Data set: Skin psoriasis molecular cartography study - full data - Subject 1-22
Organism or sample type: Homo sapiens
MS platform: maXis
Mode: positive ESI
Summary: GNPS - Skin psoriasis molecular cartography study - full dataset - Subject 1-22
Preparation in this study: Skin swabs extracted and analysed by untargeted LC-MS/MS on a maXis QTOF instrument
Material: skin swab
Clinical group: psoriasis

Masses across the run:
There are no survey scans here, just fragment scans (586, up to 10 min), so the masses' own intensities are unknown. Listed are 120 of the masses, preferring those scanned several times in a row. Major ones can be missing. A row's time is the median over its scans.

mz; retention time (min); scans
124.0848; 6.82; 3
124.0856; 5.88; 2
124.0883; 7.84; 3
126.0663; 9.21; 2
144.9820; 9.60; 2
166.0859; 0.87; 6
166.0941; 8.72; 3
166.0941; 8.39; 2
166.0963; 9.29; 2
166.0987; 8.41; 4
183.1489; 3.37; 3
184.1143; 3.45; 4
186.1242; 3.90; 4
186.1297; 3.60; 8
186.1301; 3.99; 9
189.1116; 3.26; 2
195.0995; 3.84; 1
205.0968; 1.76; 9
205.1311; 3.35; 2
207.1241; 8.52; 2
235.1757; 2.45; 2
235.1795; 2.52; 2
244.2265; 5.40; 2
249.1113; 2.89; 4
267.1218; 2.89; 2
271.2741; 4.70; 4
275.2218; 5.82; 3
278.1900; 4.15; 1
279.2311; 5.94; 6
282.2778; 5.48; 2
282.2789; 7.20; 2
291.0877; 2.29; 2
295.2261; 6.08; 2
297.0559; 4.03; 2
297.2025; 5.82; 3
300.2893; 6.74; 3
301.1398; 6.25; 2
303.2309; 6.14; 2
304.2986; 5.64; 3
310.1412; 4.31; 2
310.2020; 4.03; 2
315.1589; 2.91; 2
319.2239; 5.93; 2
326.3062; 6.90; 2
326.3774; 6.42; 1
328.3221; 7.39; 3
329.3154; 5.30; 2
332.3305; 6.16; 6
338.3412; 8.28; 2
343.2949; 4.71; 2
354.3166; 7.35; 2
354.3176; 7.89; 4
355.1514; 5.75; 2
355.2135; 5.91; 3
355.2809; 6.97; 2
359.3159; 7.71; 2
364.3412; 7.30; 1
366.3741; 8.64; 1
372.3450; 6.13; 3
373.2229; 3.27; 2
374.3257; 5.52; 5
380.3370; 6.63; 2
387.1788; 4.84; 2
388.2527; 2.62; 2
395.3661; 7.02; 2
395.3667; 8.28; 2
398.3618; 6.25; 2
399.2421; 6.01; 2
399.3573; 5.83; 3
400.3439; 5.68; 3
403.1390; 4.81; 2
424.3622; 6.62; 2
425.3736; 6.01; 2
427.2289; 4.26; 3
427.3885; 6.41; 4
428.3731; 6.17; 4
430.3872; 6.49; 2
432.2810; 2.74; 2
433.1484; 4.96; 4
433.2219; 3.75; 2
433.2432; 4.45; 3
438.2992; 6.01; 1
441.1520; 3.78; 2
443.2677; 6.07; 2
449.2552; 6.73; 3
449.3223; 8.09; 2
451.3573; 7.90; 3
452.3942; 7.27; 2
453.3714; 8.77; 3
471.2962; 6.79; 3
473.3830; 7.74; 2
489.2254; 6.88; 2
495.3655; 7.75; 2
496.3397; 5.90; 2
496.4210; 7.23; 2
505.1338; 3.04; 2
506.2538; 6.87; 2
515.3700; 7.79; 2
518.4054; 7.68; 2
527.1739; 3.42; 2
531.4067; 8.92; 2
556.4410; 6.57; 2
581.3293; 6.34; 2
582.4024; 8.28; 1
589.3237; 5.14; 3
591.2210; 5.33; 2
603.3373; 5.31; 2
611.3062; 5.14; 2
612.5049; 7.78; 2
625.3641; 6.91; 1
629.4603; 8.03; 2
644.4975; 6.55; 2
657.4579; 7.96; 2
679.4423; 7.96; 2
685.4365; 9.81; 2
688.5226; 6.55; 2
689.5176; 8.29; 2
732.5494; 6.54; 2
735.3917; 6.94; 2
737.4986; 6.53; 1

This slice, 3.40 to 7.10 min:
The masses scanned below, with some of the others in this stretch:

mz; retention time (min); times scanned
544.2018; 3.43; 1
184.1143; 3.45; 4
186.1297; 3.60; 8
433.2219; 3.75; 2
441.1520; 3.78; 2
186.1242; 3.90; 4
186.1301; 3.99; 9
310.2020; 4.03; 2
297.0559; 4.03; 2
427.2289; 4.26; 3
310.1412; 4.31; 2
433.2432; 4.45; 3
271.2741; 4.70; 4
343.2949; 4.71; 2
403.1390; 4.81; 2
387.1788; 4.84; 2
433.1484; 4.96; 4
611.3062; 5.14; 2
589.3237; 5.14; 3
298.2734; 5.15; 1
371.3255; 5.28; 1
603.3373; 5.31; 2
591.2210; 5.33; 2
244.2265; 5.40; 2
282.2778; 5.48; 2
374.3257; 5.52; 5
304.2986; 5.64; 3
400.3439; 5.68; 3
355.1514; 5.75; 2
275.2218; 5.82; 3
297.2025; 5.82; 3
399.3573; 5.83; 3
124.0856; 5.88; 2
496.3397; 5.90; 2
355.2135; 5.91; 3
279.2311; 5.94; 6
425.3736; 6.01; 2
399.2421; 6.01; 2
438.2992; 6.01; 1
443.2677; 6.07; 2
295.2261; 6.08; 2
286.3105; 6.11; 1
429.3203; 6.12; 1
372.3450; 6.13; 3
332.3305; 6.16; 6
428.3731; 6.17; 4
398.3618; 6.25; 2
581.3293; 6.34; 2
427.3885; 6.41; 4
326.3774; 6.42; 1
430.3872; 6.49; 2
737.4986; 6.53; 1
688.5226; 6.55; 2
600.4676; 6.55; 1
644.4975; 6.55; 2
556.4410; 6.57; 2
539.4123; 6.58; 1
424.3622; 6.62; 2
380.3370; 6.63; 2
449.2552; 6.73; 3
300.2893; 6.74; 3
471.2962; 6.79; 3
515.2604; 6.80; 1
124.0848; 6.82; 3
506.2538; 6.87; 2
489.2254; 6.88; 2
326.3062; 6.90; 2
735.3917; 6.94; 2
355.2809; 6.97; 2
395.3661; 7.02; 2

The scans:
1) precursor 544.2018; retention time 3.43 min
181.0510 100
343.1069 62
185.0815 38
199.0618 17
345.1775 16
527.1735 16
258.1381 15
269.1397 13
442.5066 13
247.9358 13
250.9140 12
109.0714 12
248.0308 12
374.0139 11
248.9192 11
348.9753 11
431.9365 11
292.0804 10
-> Ion formula C24H34NO13+; adduct and structure open. Estimated probability 0.94.
Fragment ions: 527.1735 = C24H31O13+; 374.0139 = C13H10O13+•; 292.0804 = C14H14NO6+; 269.1397 = C14H21O5+; 258.1381 = C20H18+•; 248.0308 = C12H8O6+•; 199.0618 = C12H9NO2+•; 185.0815 = C9H13O4+; 181.0510 = C12H7NO+•

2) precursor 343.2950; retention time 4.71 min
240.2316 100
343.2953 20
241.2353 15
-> Ion formula C19H39N2O3+; adduct and structure open. Estimated probability 1.00. Likely class: Carboxylic acids and derivatives.
Fragment ions: 343.2953 = precursor; 240.2316 = C15H30NO+

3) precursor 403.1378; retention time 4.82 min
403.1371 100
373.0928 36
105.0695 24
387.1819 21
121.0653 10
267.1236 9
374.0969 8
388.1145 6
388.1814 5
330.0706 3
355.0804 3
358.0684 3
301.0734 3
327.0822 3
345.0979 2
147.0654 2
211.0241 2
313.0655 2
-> Likely formula C21H22O8 ([M+H]+, ion C21H23O8+). Estimated probability 0.91.
Fragment ions: 403.1371 = precursor; 388.1145 = C20H20O8+•; 373.0928 = C19H17O8+; 355.0804 = C19H15O7+; 345.0979 = C18H17O7+; 267.1236 = C14H19O5+; 211.0241 = C9H7O6+; 147.0654 = C6H11O4+; 121.0653 = C8H9O+; 105.0695 = C8H9+

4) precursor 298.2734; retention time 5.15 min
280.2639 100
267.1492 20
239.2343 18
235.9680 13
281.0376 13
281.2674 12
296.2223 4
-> Ion formula C18H36NO2+; adduct and structure open. Estimated probability 0.99.
Fragment ions: 280.2639 = C18H34NO+

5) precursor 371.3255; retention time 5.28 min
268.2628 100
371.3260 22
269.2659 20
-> Ion formula C21H43N2O3+; adduct and structure open. Estimated probability 0.99.
Fragment ions: 371.3260 = precursor; 268.2628 = C17H34NO+

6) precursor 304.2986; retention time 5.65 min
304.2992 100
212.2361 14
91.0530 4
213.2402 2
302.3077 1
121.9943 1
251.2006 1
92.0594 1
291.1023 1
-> [M]+ of C21H38N: Benzododecinium, CCCCCCCCCCCC[N+](C)(C)Cc1ccccc1, or an isomer much like it. Estimated probability 0.96. Likely class: Benzene and substituted derivatives.
Fragment ions: 304.2992 = precursor; 212.2361 = C14H30N+; 91.0530 = C7H7+

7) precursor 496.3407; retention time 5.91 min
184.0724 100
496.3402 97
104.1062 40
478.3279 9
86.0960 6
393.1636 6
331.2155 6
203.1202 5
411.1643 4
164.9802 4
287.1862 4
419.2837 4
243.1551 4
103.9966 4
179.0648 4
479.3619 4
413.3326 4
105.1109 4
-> lysophosphatidylcholine; LPC 16:0; C24H50NO7P; [M+H]+.
Fragment ions: 496.3402 = precursor; 478.3279 = C24H49NO6P+; 184.0724 = C5H15NO4P+; 104.1062 = C5H14NO+; 86.0960 = C5H12N+

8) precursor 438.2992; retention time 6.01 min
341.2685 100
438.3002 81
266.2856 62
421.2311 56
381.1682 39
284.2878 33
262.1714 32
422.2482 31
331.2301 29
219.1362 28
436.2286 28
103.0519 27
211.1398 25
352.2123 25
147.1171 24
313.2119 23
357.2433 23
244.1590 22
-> Ion formula probably C21H45NO6P+. This scan alone may not settle the call.

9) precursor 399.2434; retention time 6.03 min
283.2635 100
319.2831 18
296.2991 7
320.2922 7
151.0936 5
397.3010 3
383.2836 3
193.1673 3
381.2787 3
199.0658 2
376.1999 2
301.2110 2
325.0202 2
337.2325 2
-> Ion formula probably C18H39O7S+. Another ion of the same compound would help confirm this. Some main peaks are unassigned, so the spectrum may be mixed.

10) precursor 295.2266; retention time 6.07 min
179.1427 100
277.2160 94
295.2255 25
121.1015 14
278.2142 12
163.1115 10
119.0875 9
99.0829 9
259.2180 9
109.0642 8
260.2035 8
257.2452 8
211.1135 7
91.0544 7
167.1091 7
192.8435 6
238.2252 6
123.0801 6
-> Likely formula C18H30O3 ([M+H]+, ion C18H31O3+). Estimated probability 0.96.
Fragment ions: 295.2255 = precursor; 277.2160 = C18H29O2+; 179.1427 = C12H19O+; 163.1115 = C11H15O+; 123.0801 = C8H11O+; 121.1015 = C9H13+; 109.0642 = C7H9O+; 91.0544 = C7H7+

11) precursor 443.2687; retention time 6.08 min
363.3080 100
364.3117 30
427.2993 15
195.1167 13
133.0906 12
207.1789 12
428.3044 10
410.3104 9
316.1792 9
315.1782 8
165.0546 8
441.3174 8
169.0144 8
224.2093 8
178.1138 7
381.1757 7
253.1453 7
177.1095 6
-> Tentatively CCCCCCCCCCCCOCCOCCOCCOCCOS(=O)(=O)O or a related isomer (C20H42O8S, [M+H]+). This scan alone may not settle the call. Estimated probability 0.59.
Fragment ions: 363.3080 = C20H43O5+; 253.1453 = C11H25O4S+; 195.1167 = C15H15+; 165.0546 = C9H9O3+

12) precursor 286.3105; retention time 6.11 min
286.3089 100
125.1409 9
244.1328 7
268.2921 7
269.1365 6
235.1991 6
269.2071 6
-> Ion formula probably C18H40NO+. This scan alone may not settle the call.

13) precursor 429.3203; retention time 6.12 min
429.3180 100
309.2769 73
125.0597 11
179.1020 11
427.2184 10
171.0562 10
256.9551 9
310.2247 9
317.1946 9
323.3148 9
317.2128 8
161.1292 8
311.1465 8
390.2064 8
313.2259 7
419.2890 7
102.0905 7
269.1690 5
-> Ion formula probably C22H46NaO6+. Another ion of the same compound would help confirm this. Estimated probability 0.67.
Fragment ions: 429.3180 = precursor; 317.1946 = C14H30NaO6+; 125.0597 = C7H9O2+

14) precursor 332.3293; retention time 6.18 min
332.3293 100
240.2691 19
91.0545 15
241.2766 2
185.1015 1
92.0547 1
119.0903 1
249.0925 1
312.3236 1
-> [M]+ of C23H42N: Benzyl-dimethyl-tetradecylammonium, CCCCCCCCCCCCCC[N+](C)(C)Cc1ccccc1, or an isomer much like it. Estimated probability 0.96. Likely class: Benzene and substituted derivatives.
Fragment ions: 332.3293 = precursor; 240.2691 = C16H34N+; 91.0545 = C7H7+

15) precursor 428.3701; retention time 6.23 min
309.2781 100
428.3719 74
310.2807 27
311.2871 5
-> Tentatively CCCCCCCCC=CCCCCCCCC(=O)OCC[N+](C)(CCO)CCO or a related isomer (C25H50NO4, [M]+). Estimated probability 0.59.
Fragment ions: 428.3719 = precursor; 309.2781 = C20H37O2+

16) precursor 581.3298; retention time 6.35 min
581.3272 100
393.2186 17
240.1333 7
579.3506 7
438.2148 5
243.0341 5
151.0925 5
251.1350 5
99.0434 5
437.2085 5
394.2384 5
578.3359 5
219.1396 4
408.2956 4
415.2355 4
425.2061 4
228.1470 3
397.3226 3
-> Ion formula probably C29H50NaO10+. Another ion of the same compound would help confirm this.

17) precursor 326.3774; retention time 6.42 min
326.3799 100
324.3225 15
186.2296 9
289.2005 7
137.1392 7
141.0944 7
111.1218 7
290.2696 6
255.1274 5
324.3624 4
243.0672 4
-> Ion formula probably C22H48N+. This scan alone may not settle the call.

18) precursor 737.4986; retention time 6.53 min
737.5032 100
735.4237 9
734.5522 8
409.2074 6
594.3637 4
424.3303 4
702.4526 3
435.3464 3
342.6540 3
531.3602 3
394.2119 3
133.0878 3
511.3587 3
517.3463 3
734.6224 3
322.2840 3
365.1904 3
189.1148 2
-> Ion formula probably C36H74NaO13+. Another ion of the same compound would help confirm this.

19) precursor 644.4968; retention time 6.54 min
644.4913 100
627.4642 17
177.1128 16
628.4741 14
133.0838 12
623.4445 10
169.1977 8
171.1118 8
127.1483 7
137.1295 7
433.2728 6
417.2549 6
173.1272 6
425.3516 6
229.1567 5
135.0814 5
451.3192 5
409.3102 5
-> Ion formula probably C32H70NO11+. This scan alone may not settle the call.

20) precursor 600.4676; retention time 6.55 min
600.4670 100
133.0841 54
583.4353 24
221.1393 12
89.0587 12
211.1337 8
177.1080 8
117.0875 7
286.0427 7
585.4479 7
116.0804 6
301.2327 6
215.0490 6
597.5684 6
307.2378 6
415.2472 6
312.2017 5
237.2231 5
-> Ion formula C30H66NO10+; adduct and structure open. This scan alone may not settle the call.

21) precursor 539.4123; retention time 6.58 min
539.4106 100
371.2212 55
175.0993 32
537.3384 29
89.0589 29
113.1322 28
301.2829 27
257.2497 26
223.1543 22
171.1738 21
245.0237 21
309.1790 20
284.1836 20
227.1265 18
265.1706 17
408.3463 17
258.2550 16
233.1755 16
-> Ion formula probably C28H59O9+. This scan alone may not settle the call.

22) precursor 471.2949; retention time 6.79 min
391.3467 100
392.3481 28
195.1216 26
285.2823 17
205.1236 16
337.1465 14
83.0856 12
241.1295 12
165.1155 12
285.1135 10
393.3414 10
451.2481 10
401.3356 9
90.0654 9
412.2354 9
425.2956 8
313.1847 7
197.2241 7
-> Ion formula probably C22H47O8S+. This scan alone may not settle the call. Some main peaks are unassigned, so the spectrum may be mixed.

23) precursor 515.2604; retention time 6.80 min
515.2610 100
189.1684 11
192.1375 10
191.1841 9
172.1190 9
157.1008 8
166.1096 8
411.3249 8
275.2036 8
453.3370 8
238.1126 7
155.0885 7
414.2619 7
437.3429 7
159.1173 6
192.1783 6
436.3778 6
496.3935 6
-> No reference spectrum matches. No confident formula. Small ions: 159.1173 C12H15+, 157.1008 C12H13+.

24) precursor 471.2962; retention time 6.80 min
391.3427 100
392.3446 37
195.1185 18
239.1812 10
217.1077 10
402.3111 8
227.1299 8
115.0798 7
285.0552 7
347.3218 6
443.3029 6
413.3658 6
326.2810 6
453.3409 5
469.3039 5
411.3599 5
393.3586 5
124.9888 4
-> Tentatively CCCCCCCCCCCCCCOCCOCCOCCOCCOS(=O)(=O)O or a related isomer (C22H46O8S, [M+H]+). Estimated probability 0.64. Likely class: Organic sulfuric acids and derivatives. This scan alone may not settle the call.
Fragment ions: 391.3427 = C22H47O5+; 239.1812 = C15H27S+; 217.1077 = C10H17O5+; 195.1185 = C12H19S+

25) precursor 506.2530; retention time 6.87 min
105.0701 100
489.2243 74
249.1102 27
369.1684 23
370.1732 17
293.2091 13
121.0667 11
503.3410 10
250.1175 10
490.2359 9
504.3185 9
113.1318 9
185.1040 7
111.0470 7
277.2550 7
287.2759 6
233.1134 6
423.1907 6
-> Likely formula C30H32O6 ([M+NH4]+, ion C30H36NO6+). Estimated probability 0.89.
Structure candidates for C30H32O6 [M+NH4]+, most likely first: Cc1ccc(C2OCC(C3OC(c4ccc(C)cc4)OC4COC(c5ccc(C)cc5)OC43)O2)cc1: 22%; none of these: 78%
Fragment ions: 489.2243 = C30H33O6+; 370.1732 = C29H22+•; 369.1684 = C22H25O5+; 293.2091 = C18H29O3+; 249.1102 = C14H17O4+; 113.1318 = C8H17+; 105.0701 = C8H9+

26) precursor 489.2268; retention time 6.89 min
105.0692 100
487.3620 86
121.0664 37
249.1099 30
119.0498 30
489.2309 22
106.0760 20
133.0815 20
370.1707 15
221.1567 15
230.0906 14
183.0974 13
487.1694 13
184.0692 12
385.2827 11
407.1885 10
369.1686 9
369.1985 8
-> Appears at about the same time as scan 25, and the two masses fit one molecule, C30H32O6, as [M+NH4]+ there and [M+H]+ here. That would make the ion C30H33O6+.

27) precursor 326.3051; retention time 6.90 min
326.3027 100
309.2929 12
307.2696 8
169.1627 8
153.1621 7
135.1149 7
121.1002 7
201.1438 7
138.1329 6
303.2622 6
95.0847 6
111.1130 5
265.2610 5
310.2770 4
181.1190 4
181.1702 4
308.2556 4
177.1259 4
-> Ion formula C20H40NO2+; adduct and structure open.

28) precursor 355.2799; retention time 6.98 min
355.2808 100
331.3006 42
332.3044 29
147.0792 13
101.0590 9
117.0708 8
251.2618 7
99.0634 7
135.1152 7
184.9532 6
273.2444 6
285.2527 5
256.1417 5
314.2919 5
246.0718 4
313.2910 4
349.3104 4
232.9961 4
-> Ion formula probably C19H40NaO4+. Another ion of the same compound would help confirm this.

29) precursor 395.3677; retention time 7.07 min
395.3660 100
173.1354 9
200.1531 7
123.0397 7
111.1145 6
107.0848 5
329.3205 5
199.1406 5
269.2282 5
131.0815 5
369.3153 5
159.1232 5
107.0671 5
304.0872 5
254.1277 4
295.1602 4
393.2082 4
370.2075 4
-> Ion formula probably C29H47+. This scan alone may not settle the call.

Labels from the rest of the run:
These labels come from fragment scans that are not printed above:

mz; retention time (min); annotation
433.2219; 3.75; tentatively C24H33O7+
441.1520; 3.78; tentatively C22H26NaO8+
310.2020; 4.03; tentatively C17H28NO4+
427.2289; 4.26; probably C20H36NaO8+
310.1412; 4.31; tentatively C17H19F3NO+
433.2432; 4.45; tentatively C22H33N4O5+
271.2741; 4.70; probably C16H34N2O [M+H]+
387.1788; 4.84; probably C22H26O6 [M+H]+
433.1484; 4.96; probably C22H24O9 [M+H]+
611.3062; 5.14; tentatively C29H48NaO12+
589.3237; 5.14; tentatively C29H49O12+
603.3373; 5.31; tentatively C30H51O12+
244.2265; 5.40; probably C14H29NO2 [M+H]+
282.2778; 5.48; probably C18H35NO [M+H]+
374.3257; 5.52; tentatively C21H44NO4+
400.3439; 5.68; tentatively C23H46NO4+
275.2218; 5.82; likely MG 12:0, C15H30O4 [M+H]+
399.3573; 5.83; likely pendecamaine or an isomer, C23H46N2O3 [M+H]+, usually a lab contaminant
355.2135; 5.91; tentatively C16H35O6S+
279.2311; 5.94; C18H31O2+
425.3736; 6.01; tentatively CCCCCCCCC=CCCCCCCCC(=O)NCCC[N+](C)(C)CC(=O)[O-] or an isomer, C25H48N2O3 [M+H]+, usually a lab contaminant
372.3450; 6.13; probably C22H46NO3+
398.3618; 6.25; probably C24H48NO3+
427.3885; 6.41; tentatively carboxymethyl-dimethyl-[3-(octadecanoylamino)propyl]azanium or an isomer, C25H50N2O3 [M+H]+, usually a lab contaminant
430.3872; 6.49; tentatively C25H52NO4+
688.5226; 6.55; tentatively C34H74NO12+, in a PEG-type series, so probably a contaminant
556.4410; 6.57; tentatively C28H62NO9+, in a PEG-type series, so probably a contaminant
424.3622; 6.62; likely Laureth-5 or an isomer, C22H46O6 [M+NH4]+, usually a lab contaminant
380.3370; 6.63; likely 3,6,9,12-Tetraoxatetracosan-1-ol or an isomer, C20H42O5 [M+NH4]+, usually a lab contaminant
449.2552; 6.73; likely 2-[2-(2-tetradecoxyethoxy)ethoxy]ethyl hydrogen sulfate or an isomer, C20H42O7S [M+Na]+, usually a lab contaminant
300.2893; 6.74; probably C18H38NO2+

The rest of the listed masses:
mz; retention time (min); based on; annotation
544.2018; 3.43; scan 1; C24H34NO13+
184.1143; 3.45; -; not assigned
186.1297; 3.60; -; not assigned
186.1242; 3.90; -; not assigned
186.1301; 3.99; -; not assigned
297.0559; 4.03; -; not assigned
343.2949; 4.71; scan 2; C19H39N2O3+
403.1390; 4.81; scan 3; probably C21H22O8 [M+H]+
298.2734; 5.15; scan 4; C18H36NO2+
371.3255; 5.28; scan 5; C21H43N2O3+
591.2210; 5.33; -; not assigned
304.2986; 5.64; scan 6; Benzododecinium or an isomer, C21H38N [M]+, usually a lab contaminant
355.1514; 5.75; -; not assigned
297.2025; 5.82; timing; probably [M+Na]+ of the molecule that gives 275.2218 (likely MG 12:0)
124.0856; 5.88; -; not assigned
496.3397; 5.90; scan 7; LPC 16:0, C24H50NO7P [M+H]+
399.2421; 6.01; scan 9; tentatively C18H39O7S+ (the spectrum may be mixed)
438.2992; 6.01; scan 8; tentatively C21H45NO6P+
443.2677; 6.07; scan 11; tentatively CCCCCCCCCCCCOCCOCCOCCOCCOS(=O)(=O)O or an isomer, C20H42O8S [M+H]+, usually a lab contaminant
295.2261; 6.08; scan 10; probably C18H30O3 [M+H]+
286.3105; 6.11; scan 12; tentatively C18H40NO+
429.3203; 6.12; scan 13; tentatively C22H46NaO6+
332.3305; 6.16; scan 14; Benzyl-dimethyl-tetradecylammonium or an isomer, C23H42N [M]+, usually a lab contaminant
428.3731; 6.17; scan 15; tentatively CCCCCCCCC=CCCCCCCCC(=O)OCC[N+](C)(CCO)CCO or an isomer, C25H50NO4 [M]+, usually a lab contaminant
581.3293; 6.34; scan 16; tentatively C29H50NaO10+
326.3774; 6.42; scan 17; tentatively C22H48N+
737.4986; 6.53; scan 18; tentatively C36H74NaO13+
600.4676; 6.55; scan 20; probably C30H66NO10+, in a PEG-type series, so probably a contaminant
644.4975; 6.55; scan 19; tentatively C32H70NO11+, in a PEG-type series, so probably a contaminant
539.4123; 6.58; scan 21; tentatively C28H59O9+
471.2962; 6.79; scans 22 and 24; tentatively CCCCCCCCCCCCCCOCCOCCOCCOCCOS(=O)(=O)O or an isomer, C22H46O8S [M+H]+, usually a lab contaminant
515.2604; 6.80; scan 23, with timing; probably [M+2Na-H]+ of the molecule that gives 471.2962 (tentatively CCCCCCCCCCCCCCOCCOCCOCCOCCOS(=O)(=O)O or an isomer), usually a lab contaminant
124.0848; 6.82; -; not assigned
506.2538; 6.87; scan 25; probably C30H32O6 [M+NH4]+
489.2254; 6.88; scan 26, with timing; probably [M+H]+ of the molecule that gives 506.2538 (C30H32O6)
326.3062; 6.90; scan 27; probably C20H40NO2+
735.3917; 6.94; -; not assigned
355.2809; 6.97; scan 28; tentatively C19H40NaO4+
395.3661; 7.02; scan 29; tentatively C29H47+

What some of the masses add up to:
- At 5.82 min, 2 masses probably come from one molecule, likely MG 12:0 (C15H30O4): 275.2218 [M+H]+ and 297.2025 [M+Na]+.
- At 6.79 min, 2 masses probably come from one molecule, tentatively CCCCCCCCCCCCCCOCCOCCOCCOCCOS(=O)(=O)O or an isomer (C22H46O8S), usually a lab contaminant: 471.2962 [M+H]+ and 515.2604 [M+2Na-H]+.
- At 6.87 min, 2 masses probably come from one molecule, C30H32O6: 506.2538 [M+NH4]+ and 489.2254 [M+H]+.